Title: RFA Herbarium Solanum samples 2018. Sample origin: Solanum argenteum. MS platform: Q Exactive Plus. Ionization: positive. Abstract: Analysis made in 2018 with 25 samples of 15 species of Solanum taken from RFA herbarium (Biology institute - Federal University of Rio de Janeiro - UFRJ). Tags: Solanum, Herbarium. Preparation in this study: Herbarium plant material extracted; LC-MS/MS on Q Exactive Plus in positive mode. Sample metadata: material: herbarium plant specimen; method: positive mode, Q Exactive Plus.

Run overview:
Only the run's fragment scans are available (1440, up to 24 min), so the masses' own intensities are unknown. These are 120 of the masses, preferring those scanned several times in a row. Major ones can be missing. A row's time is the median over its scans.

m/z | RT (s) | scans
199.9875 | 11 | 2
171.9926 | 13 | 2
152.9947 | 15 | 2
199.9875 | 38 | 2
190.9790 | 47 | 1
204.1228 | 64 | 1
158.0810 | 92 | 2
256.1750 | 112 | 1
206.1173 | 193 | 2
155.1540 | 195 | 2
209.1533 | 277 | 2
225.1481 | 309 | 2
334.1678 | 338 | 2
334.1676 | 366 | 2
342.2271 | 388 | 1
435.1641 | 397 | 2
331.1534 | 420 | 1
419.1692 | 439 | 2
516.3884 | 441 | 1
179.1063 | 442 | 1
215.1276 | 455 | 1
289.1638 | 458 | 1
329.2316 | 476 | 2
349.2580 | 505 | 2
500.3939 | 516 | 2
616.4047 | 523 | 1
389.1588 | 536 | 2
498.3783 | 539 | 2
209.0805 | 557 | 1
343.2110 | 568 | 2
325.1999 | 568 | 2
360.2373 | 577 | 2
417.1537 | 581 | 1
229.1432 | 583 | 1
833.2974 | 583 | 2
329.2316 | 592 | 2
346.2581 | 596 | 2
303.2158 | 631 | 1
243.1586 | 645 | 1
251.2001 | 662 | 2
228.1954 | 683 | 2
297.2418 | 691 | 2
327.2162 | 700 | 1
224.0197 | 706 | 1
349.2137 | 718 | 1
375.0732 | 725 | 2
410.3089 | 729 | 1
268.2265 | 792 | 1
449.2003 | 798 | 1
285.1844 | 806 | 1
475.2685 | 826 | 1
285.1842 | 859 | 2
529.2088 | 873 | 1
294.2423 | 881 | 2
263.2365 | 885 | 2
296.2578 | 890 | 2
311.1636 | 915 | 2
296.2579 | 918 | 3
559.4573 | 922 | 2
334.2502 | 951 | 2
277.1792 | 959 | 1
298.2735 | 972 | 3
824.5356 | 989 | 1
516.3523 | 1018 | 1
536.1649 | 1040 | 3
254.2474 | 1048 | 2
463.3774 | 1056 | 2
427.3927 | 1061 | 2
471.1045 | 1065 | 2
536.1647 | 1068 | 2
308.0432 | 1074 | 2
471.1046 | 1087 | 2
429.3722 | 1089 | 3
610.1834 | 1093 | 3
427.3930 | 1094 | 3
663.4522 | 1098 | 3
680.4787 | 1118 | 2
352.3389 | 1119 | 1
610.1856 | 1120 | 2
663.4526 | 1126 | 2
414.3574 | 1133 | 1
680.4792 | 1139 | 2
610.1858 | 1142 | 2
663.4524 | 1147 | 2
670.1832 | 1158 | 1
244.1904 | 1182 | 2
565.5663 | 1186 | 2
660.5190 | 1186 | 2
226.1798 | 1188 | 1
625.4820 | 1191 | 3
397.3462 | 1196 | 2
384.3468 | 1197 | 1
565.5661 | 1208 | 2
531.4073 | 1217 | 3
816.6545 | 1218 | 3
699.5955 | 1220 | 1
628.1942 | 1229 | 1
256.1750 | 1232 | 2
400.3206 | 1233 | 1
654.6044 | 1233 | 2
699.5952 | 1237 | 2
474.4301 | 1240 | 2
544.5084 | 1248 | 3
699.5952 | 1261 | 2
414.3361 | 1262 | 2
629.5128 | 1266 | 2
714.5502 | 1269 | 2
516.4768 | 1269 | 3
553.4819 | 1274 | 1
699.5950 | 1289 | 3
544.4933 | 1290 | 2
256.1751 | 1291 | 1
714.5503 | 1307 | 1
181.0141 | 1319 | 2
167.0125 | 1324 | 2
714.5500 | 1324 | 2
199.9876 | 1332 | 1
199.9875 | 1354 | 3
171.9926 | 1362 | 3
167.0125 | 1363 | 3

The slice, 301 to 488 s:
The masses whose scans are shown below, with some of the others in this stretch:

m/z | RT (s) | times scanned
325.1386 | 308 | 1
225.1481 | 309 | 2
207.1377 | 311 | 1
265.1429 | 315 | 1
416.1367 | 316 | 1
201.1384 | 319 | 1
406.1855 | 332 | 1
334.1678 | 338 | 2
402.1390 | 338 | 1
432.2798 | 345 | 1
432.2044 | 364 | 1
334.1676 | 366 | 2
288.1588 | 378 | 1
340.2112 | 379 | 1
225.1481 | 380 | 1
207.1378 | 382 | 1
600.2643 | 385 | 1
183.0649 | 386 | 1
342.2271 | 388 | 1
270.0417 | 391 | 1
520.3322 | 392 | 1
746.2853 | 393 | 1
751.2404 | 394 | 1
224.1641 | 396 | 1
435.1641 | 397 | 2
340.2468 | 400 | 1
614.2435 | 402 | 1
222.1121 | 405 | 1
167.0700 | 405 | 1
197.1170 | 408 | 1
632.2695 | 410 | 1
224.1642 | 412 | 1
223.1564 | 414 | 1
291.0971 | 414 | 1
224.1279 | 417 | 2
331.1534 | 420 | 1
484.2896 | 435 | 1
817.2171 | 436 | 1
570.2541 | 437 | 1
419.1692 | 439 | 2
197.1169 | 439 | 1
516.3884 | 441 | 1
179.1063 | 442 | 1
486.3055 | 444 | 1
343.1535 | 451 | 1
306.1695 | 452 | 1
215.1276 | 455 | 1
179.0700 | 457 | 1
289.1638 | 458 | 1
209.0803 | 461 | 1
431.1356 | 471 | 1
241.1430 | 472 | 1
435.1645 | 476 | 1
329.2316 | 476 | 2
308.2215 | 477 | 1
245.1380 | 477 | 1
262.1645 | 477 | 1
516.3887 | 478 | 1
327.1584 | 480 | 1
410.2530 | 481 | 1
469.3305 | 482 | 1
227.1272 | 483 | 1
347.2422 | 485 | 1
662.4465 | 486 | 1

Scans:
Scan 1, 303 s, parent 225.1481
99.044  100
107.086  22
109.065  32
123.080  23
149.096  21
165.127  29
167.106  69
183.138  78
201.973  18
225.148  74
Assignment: The ion is C13H21O3+. (p = 1.00).
Peaks:
m/z 225.148 C13H21O3+ (precursor)
m/z 183.138 C11H19O2+ (loss of C2H2O)
m/z 167.106 C10H15O2+ (loss of C3H6O)
m/z 165.127 C11H17O+ (loss of C2H4O2)
m/z 149.096 C10H13O+ (loss of C3H8O2)
m/z 123.080 C8H11O+
m/z 109.065 C7H9O+
m/z 107.086 C8H11+
m/z 99.044 C5H7O2+

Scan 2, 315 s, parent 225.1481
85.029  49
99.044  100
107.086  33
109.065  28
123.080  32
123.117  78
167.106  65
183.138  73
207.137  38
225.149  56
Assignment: The ion is C13H21O3+. (p = 1.00).
Peaks:
m/z 225.149 C13H21O3+ (precursor)
m/z 207.137 C13H19O2+ (loss of H2O)
m/z 183.138 C11H19O2+ (loss of C2H2O)
m/z 167.106 C10H15O2+ (loss of C3H6O)
m/z 123.117 C9H15+
m/z 123.080 C8H11O+
m/z 109.065 C7H9O+
m/z 107.086 C8H11+
m/z 99.044 C5H7O2+
m/z 85.029 C4H5O2+

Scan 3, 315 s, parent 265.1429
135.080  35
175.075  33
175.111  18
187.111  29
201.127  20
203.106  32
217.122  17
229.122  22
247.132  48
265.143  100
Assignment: Likely formula C15H20O4 ([M+H]+, ion C15H21O4+). (p = 0.83).
Peaks:
m/z 265.143 C15H21O4+ (precursor)
m/z 247.132 C15H19O3+ (loss of H2O)
m/z 229.122 C15H17O2+ (loss of 2 H2O)
m/z 217.122 C14H17O2+ (loss of CH4O2)
m/z 203.106 C13H15O2+ (loss of C2H6O2)
m/z 201.127 C14H17O+ (loss of CH2O2 + H2O)
m/z 187.111 C13H15O+ (loss of C2H6O3)
m/z 175.111 C12H15O+ (loss of C3H6O3)
m/z 175.075 C11H11O2+ (loss of C4H10O2)
m/z 135.080 C9H11O+

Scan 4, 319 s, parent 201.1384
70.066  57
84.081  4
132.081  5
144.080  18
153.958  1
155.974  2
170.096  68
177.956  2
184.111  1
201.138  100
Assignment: Tentatively 2-(1-methylpyrrolidin-2-yl)-1H-indole, CN1CCCC1c1cc2ccccc2[nH]1 (C13H16N2, [M+H]+). (p = 0.67).
Chance of each structure for C13H16N2 [M+H]+:
2-(1-methylpyrrolidin-2-yl)-1H-indole, CN1CCCC1c1cc2ccccc2[nH]1 0.67
3-(1-methylpyrrolidin-2-yl)-1H-indole, CN1CCCC1c1c[nH]c2ccccc12 0.09
2-methyl-3,4,5,5a-tetrahydro-1H-azepino[3,4-b]indole, CN1CCCC2C(=Nc3ccccc32)C1 0.06
not listed 0.18
Peaks:
m/z 201.138 C13H17N2+ (precursor)
m/z 170.096 C12H12N+ (loss of CH5N)
m/z 144.080 C10H10N+ (loss of C3H7N)
m/z 132.081 C9H10N+ (loss of C4H7N)
m/z 84.081 C5H10N+
m/z 70.066 C4H8N+

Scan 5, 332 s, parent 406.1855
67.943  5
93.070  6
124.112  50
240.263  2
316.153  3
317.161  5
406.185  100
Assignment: Best ion formula, uncertain: C21H28NO7+. (p = 0.77).
Peaks:
m/z 406.185 C21H28NO7+ (precursor)
m/z 124.112 C8H14N+
m/z 93.070 C7H9+

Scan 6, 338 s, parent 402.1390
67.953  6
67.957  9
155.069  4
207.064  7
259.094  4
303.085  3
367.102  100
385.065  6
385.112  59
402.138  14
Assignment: Neutral losses: NH3 to 385.112, H2O + NH3 to 367.102. Formula: undetermined. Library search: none.

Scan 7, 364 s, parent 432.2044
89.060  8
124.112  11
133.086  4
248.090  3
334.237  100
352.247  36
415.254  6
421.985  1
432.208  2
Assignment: Best ion formula, uncertain: C20H34NO7S+. (p = 0.71).
Peaks:
m/z 432.208 C20H34NO7S+ (precursor)
m/z 352.247 C20H34NO4+ (loss of SO3)
m/z 334.237 C20H32NO3+ (loss of H2O4S)
m/z 133.086 C6H13O3+
m/z 124.112 C8H14N+
m/z 89.060 C4H9O2+

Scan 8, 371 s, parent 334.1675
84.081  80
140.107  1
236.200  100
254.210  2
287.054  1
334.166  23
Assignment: Tentative formulas, best first: C15H28NO5S+, score 0.79. The first would be C15H27NO5S as [M+H]+. Under C15H28NO5S+: peaks explained: 236.200 C15H26NO+, 84.081 C5H10N+. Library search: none.

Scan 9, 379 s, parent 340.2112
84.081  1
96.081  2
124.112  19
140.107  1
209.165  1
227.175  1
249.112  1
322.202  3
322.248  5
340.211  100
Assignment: Best ion formula, uncertain: C18H30NO5+. (p = 0.86).
Peaks:
m/z 340.211 C18H30NO5+ (precursor)
m/z 322.202 C18H28NO4+ (loss of H2O)
m/z 140.107 C8H14NO+
m/z 124.112 C8H14N+
m/z 96.081 C6H10N+
m/z 84.081 C5H10N+

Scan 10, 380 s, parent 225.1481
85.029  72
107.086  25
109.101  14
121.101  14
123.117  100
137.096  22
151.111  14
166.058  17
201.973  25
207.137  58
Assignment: The ion is C13H21O3+. (p = 1.00).
Peaks:
m/z 207.137 C13H19O2+ (loss of H2O)
m/z 151.111 C10H15O+ (loss of C3H6O2)
m/z 137.096 C9H13O+ (loss of C4H8O2)
m/z 123.117 C9H15+
m/z 121.101 C9H13+
m/z 109.101 C8H13+
m/z 107.086 C8H11+
m/z 85.029 C4H5O2+

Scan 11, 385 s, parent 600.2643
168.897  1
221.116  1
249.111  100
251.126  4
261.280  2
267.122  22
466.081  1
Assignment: Tentatively Lyoniresinol 9'-glucoside, COc1cc(C2c3c(cc(OC)c(O)c3OC)CC(CO)C2COC2OC(CO)C(O)C(O)C2O)cc(OC)c1O or a related isomer (C28H38O13, [M+NH4]+). (p = 0.56).
Peaks:
m/z 267.122 C14H19O5+
m/z 249.111 C14H17O4+

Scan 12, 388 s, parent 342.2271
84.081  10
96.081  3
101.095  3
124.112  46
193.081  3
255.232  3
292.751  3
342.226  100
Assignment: Tentative formulas, best first: C18H32NO5+, score 0.83. The first would be C18H31NO5 as [M+H]+. Under C18H32NO5+: peaks explained: 255.232 C16H31O2+, 124.112 C8H14N+, 96.081 C6H10N+, 84.081 C5H10N+. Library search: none.

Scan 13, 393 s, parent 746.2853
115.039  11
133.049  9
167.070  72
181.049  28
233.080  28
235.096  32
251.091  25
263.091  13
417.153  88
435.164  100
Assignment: Likely formula C33H44O18 ([M+NH4]+, ion C33H48NO18+). (p = 0.88).
Chance of each structure for C33H44O18 [M+NH4]+:
COc1cc(C(=O)C2COC(c3cc(OC)c(OC4OC(CO)C(O)C(O)C4OC4OCC(O)(CO)C4O)c(OC)c3)C2CO)cc(OC)c1O 0.22
not listed 0.78
Peaks:
m/z 435.164 C22H27O9+
m/z 417.153 C22H25O8+
m/z 263.091 C14H15O5+
m/z 251.091 C13H15O5+
m/z 235.096 C13H15O4+
m/z 233.080 C13H13O4+
m/z 181.049 C9H9O4+
m/z 167.070 C9H11O3+
m/z 133.049 C5H9O4+
m/z 115.039 C5H7O3+

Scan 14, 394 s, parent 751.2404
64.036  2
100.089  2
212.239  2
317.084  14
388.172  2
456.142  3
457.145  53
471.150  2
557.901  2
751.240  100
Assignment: Appears at about the same time as scan 13, and the two masses fit one molecule, C33H44O18, as [M+NH4]+ there and [M+Na]+ here. The ion is then C33H44NaO18+.
Chance of each structure for C33H44O18 [M+Na]+:
COc1cc(C(=O)C2COC(c3cc(OC)c(OC4OC(CO)C(O)C(O)C4OC4OCC(O)(CO)C4O)c(OC)c3)C2CO)cc(OC)c1O 0.22
not listed 0.78
Peaks:
m/z 751.240 C33H44NaO18+ (precursor)
m/z 457.145 C22H26NaO9+
m/z 317.084 C11H18NaO9+

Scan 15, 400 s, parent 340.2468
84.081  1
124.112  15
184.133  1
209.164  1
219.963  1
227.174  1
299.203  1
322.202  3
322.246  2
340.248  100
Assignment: Low-mass fragments fit 124.112 C8H14N+, 84.081 C5H10N+. Tentative formulas, best first: C19H34NO4+, score 0.19. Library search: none.

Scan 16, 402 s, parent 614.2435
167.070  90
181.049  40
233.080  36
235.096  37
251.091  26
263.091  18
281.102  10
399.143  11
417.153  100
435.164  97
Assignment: Tentatively COc1cc(C(=O)C2COC(c3cc(OC)c(OC4OC(CO)C(O)C(O)C4O)c(OC)c3)C2CO)cc(OC)c1O or a related isomer (C28H36O14, [M+NH4]+). (p = 0.51).
Peaks:
m/z 435.164 C22H27O9+
m/z 417.153 C22H25O8+
m/z 281.102 C14H17O6+
m/z 263.091 C14H15O5+
m/z 251.091 C13H15O5+
m/z 235.096 C13H15O4+
m/z 233.080 C13H13O4+
m/z 181.049 C9H9O4+
m/z 167.070 C9H11O3+

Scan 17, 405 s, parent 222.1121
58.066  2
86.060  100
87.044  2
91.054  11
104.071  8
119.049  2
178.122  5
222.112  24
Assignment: [M+H]+ of C12H15NO3, probably 4-[(2-phenylacetyl)amino]butanoic acid, O=C(O)CCCNC(=O)Cc1ccccc1. (p = 0.73). Class: Carboxylic acids and derivatives.
Chance of each structure for C12H15NO3 [M+H]+:
4-[(2-phenylacetyl)amino]butanoic acid, O=C(O)CCCNC(=O)Cc1ccccc1 0.73
not listed 0.27
Peaks:
m/z 222.112 C12H16NO3+ (precursor)
m/z 178.122 C11H16NO+ (loss of CO2)
m/z 104.071 C4H10NO2+ (*NCCCC(=O)O)
m/z 91.054 C7H7+ benzyl/tropylium
m/z 86.060 C4H8NO+

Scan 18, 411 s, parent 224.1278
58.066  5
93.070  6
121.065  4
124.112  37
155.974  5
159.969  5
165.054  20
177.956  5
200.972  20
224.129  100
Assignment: The ion is C12H18NO3+. (p = 0.99).
Peaks:
m/z 224.129 C12H18NO3+ (precursor)
m/z 165.054 C9H9O3+ (loss of C3H9N)
m/z 124.112 C8H14N+
m/z 121.065 C8H9O+
m/z 93.070 C7H9+
m/z 58.066 C3H8N+

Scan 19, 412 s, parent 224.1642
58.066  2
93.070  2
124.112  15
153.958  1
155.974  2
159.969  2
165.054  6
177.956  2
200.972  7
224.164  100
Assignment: The ion is C13H22NO2+.

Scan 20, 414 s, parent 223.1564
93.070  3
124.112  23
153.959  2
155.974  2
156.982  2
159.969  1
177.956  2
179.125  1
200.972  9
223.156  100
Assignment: Low-mass fragments fit 124.112 C8H14N+. Formula: undetermined. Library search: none.

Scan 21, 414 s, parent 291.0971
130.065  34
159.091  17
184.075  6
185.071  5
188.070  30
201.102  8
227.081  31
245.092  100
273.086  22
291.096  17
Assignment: [M+H]+ of C14H14N2O5. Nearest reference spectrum Malonyltryptophan, O=C(O)CC(=O)NC(Cc1c[nH]c2ccccc12)C(=O)O; the fit is partial, so an isomer is as likely.
Peaks:
m/z 291.096 C14H15N2O5+ (precursor)
m/z 273.086 C14H13N2O4+ (loss of H2O)
m/z 245.092 C13H13N2O3+ (loss of CH2O2)
m/z 227.081 C13H11N2O2+ (loss of CH2O2 + H2O)
m/z 201.102 C12H13N2O+ (loss of C2H2O4)
m/z 188.070 C11H10NO2+
m/z 159.091 C10H11N2+
m/z 130.065 C9H8N+

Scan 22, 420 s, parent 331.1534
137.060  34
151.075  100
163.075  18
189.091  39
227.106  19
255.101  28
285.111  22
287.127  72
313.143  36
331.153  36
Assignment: The ion is C19H23O5+. (p = 1.00).
Chance of each structure for C19H22O5 [M+H]+:
Tetrahydrosappanone A Trimethyl Ether, COc1ccc2c(c1)OCC(Cc1ccc(OC)c(OC)c1)C2O 0.08
COc1cc(C2Cc3cc(CCCO)cc(OC)c3O2)ccc1O (in silico) 0.07
Fragransol B, COc1cc(C2Oc3c(OC)cc(CCO)cc3C2C)ccc1O 0.04
not listed 0.81
Peaks:
m/z 331.153 C19H23O5+ (precursor)
m/z 313.143 C19H21O4+ (loss of H2O)
m/z 287.127 C17H19O4+ (loss of C2H4O)
m/z 285.111 C17H17O4+ (loss of C2H6O)
m/z 255.101 C16H15O3+ (loss of C3H8O2)
m/z 227.106 C15H15O2+
m/z 189.091 C12H13O2+
m/z 163.075 C10H11O2+
m/z 151.075 C9H11O2+
m/z 137.060 C8H9O2+

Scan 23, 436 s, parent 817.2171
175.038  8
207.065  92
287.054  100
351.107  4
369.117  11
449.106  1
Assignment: Tentatively COc1cc(C=CC(=O)OCC2OC(Oc3cc(O)c4c(=O)c(OC5OC(CO)C(O)C(O)C5O)c(-c5ccc(O)cc5)oc4c3)C(O)C(O)C2O)cc(OC)c1O or a related isomer (C38H40O20, [M+H]+). (p = 0.53).
Chance of each structure for C38H40O20 [M+H]+:
COc1cc(C=CC(=O)OCC2OC(Oc3cc(O)c4c(=O)c(OC5OC(CO)C(O)C(O)C5O)c(-c5ccc(O)cc5)oc4c3)C(O)C(O)C2O)cc(OC)c1O 0.24
COc1cc(C=CC(=O)OCC2OC(Oc3ccc(-c4oc5cc(O)cc(O)c5c(=O)c4OC4OC(CO)C(O)C(O)C4O)cc3)C(O)C(O)C2O)cc(OC)c1O 0.13
COc1cc(C=CC(=O)OC2C(COC3OC(CO)C(O)C(O)C3O)OC(Oc3cc4c(O)cc(=O)cc-4oc3-c3ccc(O)c(O)c3)C(O)C2O)cc(OC)c1O 0.10
COc1cc(C=CC(=O)OCC2OC(Oc3c(-c4ccc(O)cc4)oc4cc(OC5OC(CO)C(O)C(O)C5O)cc(O)c4c3=O)C(O)C(O)C2O)cc(OC)c1O 0.09
COc1cc(C=CC(=O)OC2C(Oc3c(-c4ccc(OC5OC(CO)C(O)C(O)C5O)cc4)oc4cc(O)cc(O)c4c3=O)OC(CO)C(O)C2O)cc(OC)c1O 0.05
not listed 0.39
Peaks:
m/z 369.117 C17H21O9+
m/z 351.107 C17H19O8+
m/z 287.054 C15H11O6+
m/z 207.065 C11H11O4+
m/z 175.038 C10H7O3+

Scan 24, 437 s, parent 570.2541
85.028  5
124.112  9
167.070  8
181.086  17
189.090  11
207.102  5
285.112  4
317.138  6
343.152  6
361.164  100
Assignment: The ion is C27H40NO12+. (p = 1.00).
Peaks:
m/z 361.164 C20H25O6+
m/z 317.138 C18H21O5+
m/z 207.102 C12H15O3+
m/z 189.090 C12H13O2+
m/z 181.086 C10H13O3+
m/z 167.070 C9H11O3+
m/z 85.028 C4H5O2+

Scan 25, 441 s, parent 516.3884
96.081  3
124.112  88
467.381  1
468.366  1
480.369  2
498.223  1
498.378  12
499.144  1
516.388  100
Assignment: C28H54NO7+ fits the precursor's mass; [M+H]+ of C28H53NO7. Structure not assigned.
Peaks:
m/z 516.388 C28H54NO7+ (precursor)
m/z 498.378 C28H52NO6+ (loss of H2O)
m/z 124.112 C8H14N+

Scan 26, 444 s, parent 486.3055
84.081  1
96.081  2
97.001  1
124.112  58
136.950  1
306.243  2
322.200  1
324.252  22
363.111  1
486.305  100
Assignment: Neutral losses: C6H10O5 to 324.252. Low-mass fragments fit 124.112 C8H14N+. Tentative formulas, best first: C25H44NO8+, score 0.78. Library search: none.

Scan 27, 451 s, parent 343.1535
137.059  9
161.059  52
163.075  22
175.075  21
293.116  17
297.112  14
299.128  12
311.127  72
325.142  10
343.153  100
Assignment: The ion is C20H23O5+. (p = 1.00).
Peaks:
m/z 343.153 C20H23O5+ (precursor)
m/z 325.142 C20H21O4+ (loss of H2O)
m/z 311.127 C19H19O4+ (loss of CH4O)
m/z 299.128 C18H19O4+ (loss of C2H4O)
m/z 297.112 C18H17O4+ (loss of C2H6O)
m/z 175.075 C11H11O2+
m/z 163.075 C10H11O2+
m/z 161.059 C10H9O2+
m/z 137.059 C8H9O2+

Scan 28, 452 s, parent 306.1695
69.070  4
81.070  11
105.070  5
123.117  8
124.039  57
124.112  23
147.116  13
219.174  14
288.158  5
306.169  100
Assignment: Likely formula C17H23NO4 ([M+H]+, ion C17H24NO4+). (p = 0.71).
Peaks:
m/z 306.169 C17H24NO4+ (precursor)
m/z 288.158 C17H22NO3+ (loss of H2O)
m/z 219.174 C15H23O+ (loss of C2HNO3)
m/z 147.116 C11H15+
m/z 124.112 C8H14N+
m/z 124.039 C6H6NO2+
m/z 123.117 C9H15+
m/z 105.070 C8H9+
m/z 81.070 C6H9+
m/z 69.070 C5H9+

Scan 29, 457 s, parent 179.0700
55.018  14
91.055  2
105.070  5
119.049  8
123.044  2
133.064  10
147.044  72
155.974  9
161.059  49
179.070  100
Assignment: [M+H]+ of Coniferyl aldehyde (C10H10O3); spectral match. C(=CC=O)c1ccc(O)c(OC)c1 Stereochemistry is not determined.
Peaks:
m/z 179.070 C10H11O3+ (precursor)
m/z 161.059 C10H9O2+ (loss of H2O)
m/z 147.044 C9H7O2+ coumaroyl acylium
m/z 133.064 C9H9O+ (loss of CH2O2)
m/z 123.044 C7H7O2+ (*c1ccc(O)c(OC)c1)
m/z 119.049 C8H7O+ (loss of C2H4O2)
m/z 105.070 C8H9+ (loss of C2H2O3)
m/z 91.055 C7H7+ benzyl/tropylium
m/z 55.018 C3H3O+

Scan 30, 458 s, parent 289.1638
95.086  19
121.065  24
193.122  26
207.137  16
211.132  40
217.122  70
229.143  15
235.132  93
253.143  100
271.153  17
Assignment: Likely formula C14H24O6 ([M+H]+, ion C14H25O6+). (p = 0.97).
Chance of each structure for C14H24O6 [M+H]+:
3,10-dihydroxy-4,9-dimethyldodec-6-enedioic acid, CC(CC=CCC(C)C(O)CC(=O)O)C(O)CC(=O)O 0.30
not listed 0.70
Peaks:
m/z 271.153 C14H23O5+ (loss of H2O)
m/z 253.143 C14H21O4+ (loss of 2 H2O)
m/z 235.132 C14H19O3+ (loss of 3 H2O)
m/z 229.143 C12H21O4+ (loss of C2H4O2)
m/z 217.122 C14H17O2+
m/z 211.132 C12H19O3+ (loss of C2H6O3)
m/z 207.137 C13H19O2+
m/z 193.122 C12H17O2+
m/z 121.065 C8H9O+
m/z 95.086 C7H11+

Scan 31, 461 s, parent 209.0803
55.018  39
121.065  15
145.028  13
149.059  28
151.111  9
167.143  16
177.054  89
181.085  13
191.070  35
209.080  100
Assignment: [M+H]+ of C11H12O4: Sinapaldehyde, COc1cc(C=CC=O)cc(OC)c1O, or an isomer much like it. (p = 0.92).
Chance of each structure for C11H12O4 [M+H]+:
Sinapaldehyde, COc1cc(C=CC=O)cc(OC)c1O 0.37
not listed 0.63
Peaks:
m/z 209.080 C11H13O4+ (precursor)
m/z 191.070 C11H11O3+ (loss of H2O)
m/z 181.085 C10H13O3+ (loss of CO)
m/z 177.054 C10H9O3+ (loss of CH4O)
m/z 149.059 C9H9O2+ (loss of C2H4O2)
m/z 145.028 C9H5O2+
m/z 121.065 C8H9O+ (loss of C3H4O3)
m/z 55.018 C3H3O+

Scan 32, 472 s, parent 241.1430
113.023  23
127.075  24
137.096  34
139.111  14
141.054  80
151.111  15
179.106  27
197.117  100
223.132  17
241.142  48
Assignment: The ion is C13H21O4+. (p = 1.00).
Peaks:
m/z 241.142 C13H21O4+ (precursor)
m/z 223.132 C13H19O3+ (loss of H2O)
m/z 197.117 C11H17O3+ (loss of C2H4O)
m/z 179.106 C11H15O2+ (loss of C2H6O2)
m/z 151.111 C10H15O+ (loss of C3H6O3)
m/z 141.054 C7H9O3+
m/z 139.111 C9H15O+
m/z 137.096 C9H13O+
m/z 127.075 C7H11O2+
m/z 113.023 C5H5O3+

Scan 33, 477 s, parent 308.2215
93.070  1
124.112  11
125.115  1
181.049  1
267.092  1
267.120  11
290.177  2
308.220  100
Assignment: Best ion formula, uncertain: C18H30NO3+. This ion alone may not settle the call.

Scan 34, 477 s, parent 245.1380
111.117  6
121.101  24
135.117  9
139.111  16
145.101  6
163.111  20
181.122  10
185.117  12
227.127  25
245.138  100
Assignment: The ion is C12H21O5+. (p = 1.00).
Peaks:
m/z 245.138 C12H21O5+ (precursor)
m/z 227.127 C12H19O4+ (loss of H2O)
m/z 185.117 C10H17O3+ (loss of C2H4O2)
m/z 181.122 C11H17O2+ (loss of CH2O2 + H2O)
m/z 163.111 C11H15O+
m/z 145.101 C11H13+
m/z 139.111 C9H15O+
m/z 135.117 C10H15+
m/z 121.101 C9H13+
m/z 111.117 C8H15+

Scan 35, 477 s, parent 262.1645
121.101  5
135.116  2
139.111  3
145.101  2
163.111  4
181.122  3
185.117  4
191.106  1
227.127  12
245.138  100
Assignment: Likely formula C12H20O5 ([M+NH4]+, ion C12H24NO5+). (p = 0.95).
Peaks:
m/z 245.138 C12H21O5+ (loss of NH3)
m/z 227.127 C12H19O4+ (loss of H2O + NH3)
m/z 163.111 C11H15O+
m/z 121.101 C9H13+

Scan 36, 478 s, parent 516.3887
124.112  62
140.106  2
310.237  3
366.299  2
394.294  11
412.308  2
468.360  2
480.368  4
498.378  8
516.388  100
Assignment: Level 4: C28H53NO7 | [M+H]+.
Peaks:
m/z 516.388 C28H54NO7+ (precursor)
m/z 498.378 C28H52NO6+ (loss of H2O)
m/z 480.368 C28H50NO5+ (loss of 2 H2O)
m/z 310.237 C18H32NO3+
m/z 124.112 C8H14N+

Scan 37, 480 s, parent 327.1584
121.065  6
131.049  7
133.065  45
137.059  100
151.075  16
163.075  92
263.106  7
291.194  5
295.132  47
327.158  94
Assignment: The ion is C20H23O4+. (p = 1.00).
Peaks:
m/z 327.158 C20H23O4+ (precursor)
m/z 295.132 C19H19O3+ (loss of CH4O)
m/z 263.106 C18H15O2+
m/z 163.075 C10H11O2+
m/z 151.075 C9H11O2+
m/z 137.059 C8H9O2+
m/z 133.065 C9H9O+
m/z 131.049 C9H7O+
m/z 121.065 C8H9O+

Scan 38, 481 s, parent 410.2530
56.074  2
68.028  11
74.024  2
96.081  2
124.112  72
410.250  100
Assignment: Low-mass fragments fit 124.112 C8H14N+. Tentative formulas, best first: C22H36NO6+, score 0.51. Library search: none.

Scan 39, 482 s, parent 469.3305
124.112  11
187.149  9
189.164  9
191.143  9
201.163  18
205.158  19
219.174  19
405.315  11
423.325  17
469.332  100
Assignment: The ion is C30H45O4+. (p = 1.00).
Peaks:
m/z 469.332 C30H45O4+ (precursor)
m/z 423.325 C29H43O2+ (loss of CH2O2)
m/z 405.315 C29H41O+ (loss of CH2O2 + H2O)
m/z 219.174 C15H23O+
m/z 205.158 C14H21O+
m/z 201.163 C15H21+
m/z 191.143 C13H19O+
m/z 189.164 C14H21+
m/z 187.149 C14H19+

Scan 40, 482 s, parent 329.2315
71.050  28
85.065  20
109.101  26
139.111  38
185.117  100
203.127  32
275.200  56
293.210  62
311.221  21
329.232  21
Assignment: The ion is C18H33O5+. (p = 0.94).
Peaks:
m/z 329.232 C18H33O5+ (precursor)
m/z 311.221 C18H31O4+ (loss of H2O)
m/z 293.210 C18H29O3+ (loss of 2 H2O)
m/z 275.200 C18H27O2+ (loss of 3 H2O)
m/z 203.127 C10H19O4+
m/z 185.117 C10H17O3+
m/z 139.111 C9H15O+
m/z 109.101 C8H13+
m/z 85.065 C5H9O+
m/z 71.050 C4H7O+

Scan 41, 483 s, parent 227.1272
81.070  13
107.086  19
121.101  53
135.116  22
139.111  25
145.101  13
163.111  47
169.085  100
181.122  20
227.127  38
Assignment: Likely formula C12H18O4 ([M+H]+, ion C12H19O4+). (p = 0.89).
Peaks:
m/z 227.127 C12H19O4+ (precursor)
m/z 181.122 C11H17O2+ (loss of CH2O2)
m/z 169.085 C9H13O3+ (loss of C3H6O)
m/z 163.111 C11H15O+ (loss of CH2O2 + H2O)
m/z 145.101 C11H13+
m/z 139.111 C9H15O+ (loss of C3H4O3)
m/z 135.116 C10H15+ (loss of C2H4O4)
m/z 121.101 C9H13+
m/z 107.086 C8H11+
m/z 81.070 C6H9+

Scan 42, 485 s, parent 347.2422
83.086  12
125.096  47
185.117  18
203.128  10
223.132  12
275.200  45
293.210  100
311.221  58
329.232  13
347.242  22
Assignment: Likely formula C18H34O6 ([M+H]+, ion C18H35O6+). (p = 0.99).
Peaks:
m/z 347.242 C18H35O6+ (precursor)
m/z 329.232 C18H33O5+ (loss of H2O)
m/z 311.221 C18H31O4+ (loss of 2 H2O)
m/z 293.210 C18H29O3+ (loss of 3 H2O)
m/z 275.200 C18H27O2+
m/z 203.128 C10H19O4+
m/z 185.117 C10H17O3+
m/z 125.096 C8H13O+
m/z 83.086 C6H11+

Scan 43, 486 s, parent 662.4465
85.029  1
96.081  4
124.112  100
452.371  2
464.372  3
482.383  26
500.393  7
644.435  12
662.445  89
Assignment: Ion C34H64NO11+; neutral C34H63NO11, RDBE 4; structure open.
Peaks:
m/z 662.445 C34H64NO11+ (precursor)
m/z 644.435 C34H62NO10+ (loss of H2O)
m/z 500.393 C28H54NO6+
m/z 482.383 C28H52NO5+
m/z 124.112 C8H14N+
m/z 96.081 C6H10N+

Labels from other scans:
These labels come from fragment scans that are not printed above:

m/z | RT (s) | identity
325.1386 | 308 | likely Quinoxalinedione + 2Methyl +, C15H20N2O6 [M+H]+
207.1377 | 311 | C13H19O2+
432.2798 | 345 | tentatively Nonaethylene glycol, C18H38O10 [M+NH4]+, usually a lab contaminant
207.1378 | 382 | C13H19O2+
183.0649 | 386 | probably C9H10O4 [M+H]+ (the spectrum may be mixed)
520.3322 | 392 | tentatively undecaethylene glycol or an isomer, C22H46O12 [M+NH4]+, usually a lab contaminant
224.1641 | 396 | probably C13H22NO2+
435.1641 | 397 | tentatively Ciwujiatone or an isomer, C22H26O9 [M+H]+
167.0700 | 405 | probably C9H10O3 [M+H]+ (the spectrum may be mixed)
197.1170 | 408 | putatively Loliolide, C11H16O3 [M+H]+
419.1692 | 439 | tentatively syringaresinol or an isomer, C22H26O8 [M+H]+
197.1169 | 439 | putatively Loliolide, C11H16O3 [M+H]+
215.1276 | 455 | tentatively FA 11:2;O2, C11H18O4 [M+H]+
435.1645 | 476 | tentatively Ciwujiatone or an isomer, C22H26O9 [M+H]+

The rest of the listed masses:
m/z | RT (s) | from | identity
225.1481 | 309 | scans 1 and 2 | C13H21O3+
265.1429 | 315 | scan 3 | probably C15H20O4 [M+H]+
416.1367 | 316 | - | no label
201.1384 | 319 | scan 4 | tentatively 2-(1-methylpyrrolidin-2-yl)-1H-indole, C13H16N2 [M+H]+
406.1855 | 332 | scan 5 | tentatively C21H28NO7+
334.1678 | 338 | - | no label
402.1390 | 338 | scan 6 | no label
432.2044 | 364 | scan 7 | tentatively C20H34NO7S+
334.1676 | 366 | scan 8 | no label
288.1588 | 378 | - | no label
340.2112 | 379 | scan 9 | tentatively C18H30NO5+
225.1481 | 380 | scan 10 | C13H21O3+
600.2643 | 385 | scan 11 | tentatively Lyoniresinol 9'-glucoside or an isomer, C28H38O13 [M+NH4]+
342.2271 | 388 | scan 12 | no label
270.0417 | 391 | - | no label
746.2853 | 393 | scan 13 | probably C33H44O18 [M+NH4]+
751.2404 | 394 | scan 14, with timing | probably [M+Na]+ of the molecule that gives 746.2853 (C33H44O18)
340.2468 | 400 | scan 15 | no label
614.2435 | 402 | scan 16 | tentatively COc1cc(C(=O)C2COC(c3cc(OC)c(OC4OC(CO)C(O)C(O)C4O)c(OC)c3)C2CO)cc(OC)c1O or an isomer, C28H36O14 [M+NH4]+
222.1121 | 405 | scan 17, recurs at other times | likely 4-[(2-phenylacetyl)amino]butanoic acid, C12H15NO3 [M+H]+ (perhaps background, or a peak's tail)
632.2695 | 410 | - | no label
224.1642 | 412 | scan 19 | probably C13H22NO2+
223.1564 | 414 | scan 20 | no label
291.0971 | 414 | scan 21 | tentatively Malonyltryptophan or an isomer, C14H14N2O5 [M+H]+
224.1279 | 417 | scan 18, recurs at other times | C12H18NO3+ (perhaps background, or a peak's tail)
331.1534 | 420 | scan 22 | C19H23O5+
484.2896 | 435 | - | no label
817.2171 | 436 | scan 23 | tentatively COc1cc(C=CC(=O)OCC2OC(Oc3cc(O)c4c(=O)c(OC5OC(CO)C(O)C(O)C5O)c(-c5ccc(O)cc5)oc4c3)C(O)C(O)C2O)cc(OC)c1O or an isomer, C38H40O20 [M+H]+
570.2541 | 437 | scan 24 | C27H40NO12+
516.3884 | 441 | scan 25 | probably C28H53NO7 [M+H]+
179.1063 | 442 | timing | probably [M+H-H2O]+ of the molecule that gives 197.1169 (putatively Loliolide)
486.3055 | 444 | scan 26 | no label
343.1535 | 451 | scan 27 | C20H23O5+
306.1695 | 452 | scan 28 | probably C17H23NO4 [M+H]+
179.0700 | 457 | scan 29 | putatively Coniferyl aldehyde, C10H10O3 [M+H]+
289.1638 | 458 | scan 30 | probably C14H24O6 [M+H]+
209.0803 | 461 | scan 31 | Sinapaldehyde or an isomer, C11H12O4 [M+H]+
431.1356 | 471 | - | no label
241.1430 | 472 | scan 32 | C13H21O4+
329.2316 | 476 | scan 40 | C18H33O5+
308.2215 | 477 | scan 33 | tentatively C18H30NO3+
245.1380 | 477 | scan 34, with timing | probably [M+H]+ of the molecule that gives 262.1645 (C12H20O5)
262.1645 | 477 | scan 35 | probably C12H20O5 [M+NH4]+
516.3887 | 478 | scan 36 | probably C28H53NO7 [M+H]+
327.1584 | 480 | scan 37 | C20H23O4+
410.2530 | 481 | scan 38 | no label
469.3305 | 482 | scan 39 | C30H45O4+
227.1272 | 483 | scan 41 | probably C12H18O4 [M+H]+
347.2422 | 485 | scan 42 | probably C18H34O6 [M+H]+
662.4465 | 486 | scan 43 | C34H64NO11+

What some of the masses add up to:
- At 393 s, 2 masses probably come from one molecule, C33H44O18: 746.2853 [M+NH4]+ and 751.2404 [M+Na]+.
- At 439 s, 2 masses probably come from one molecule, putatively Loliolide (C11H16O3): 197.1169 [M+H]+ and 179.1063 [M+H-H2O]+.
- At 477 s, 2 masses probably come from one molecule, C12H20O5: 262.1645 [M+NH4]+ and 245.1380 [M+H]+.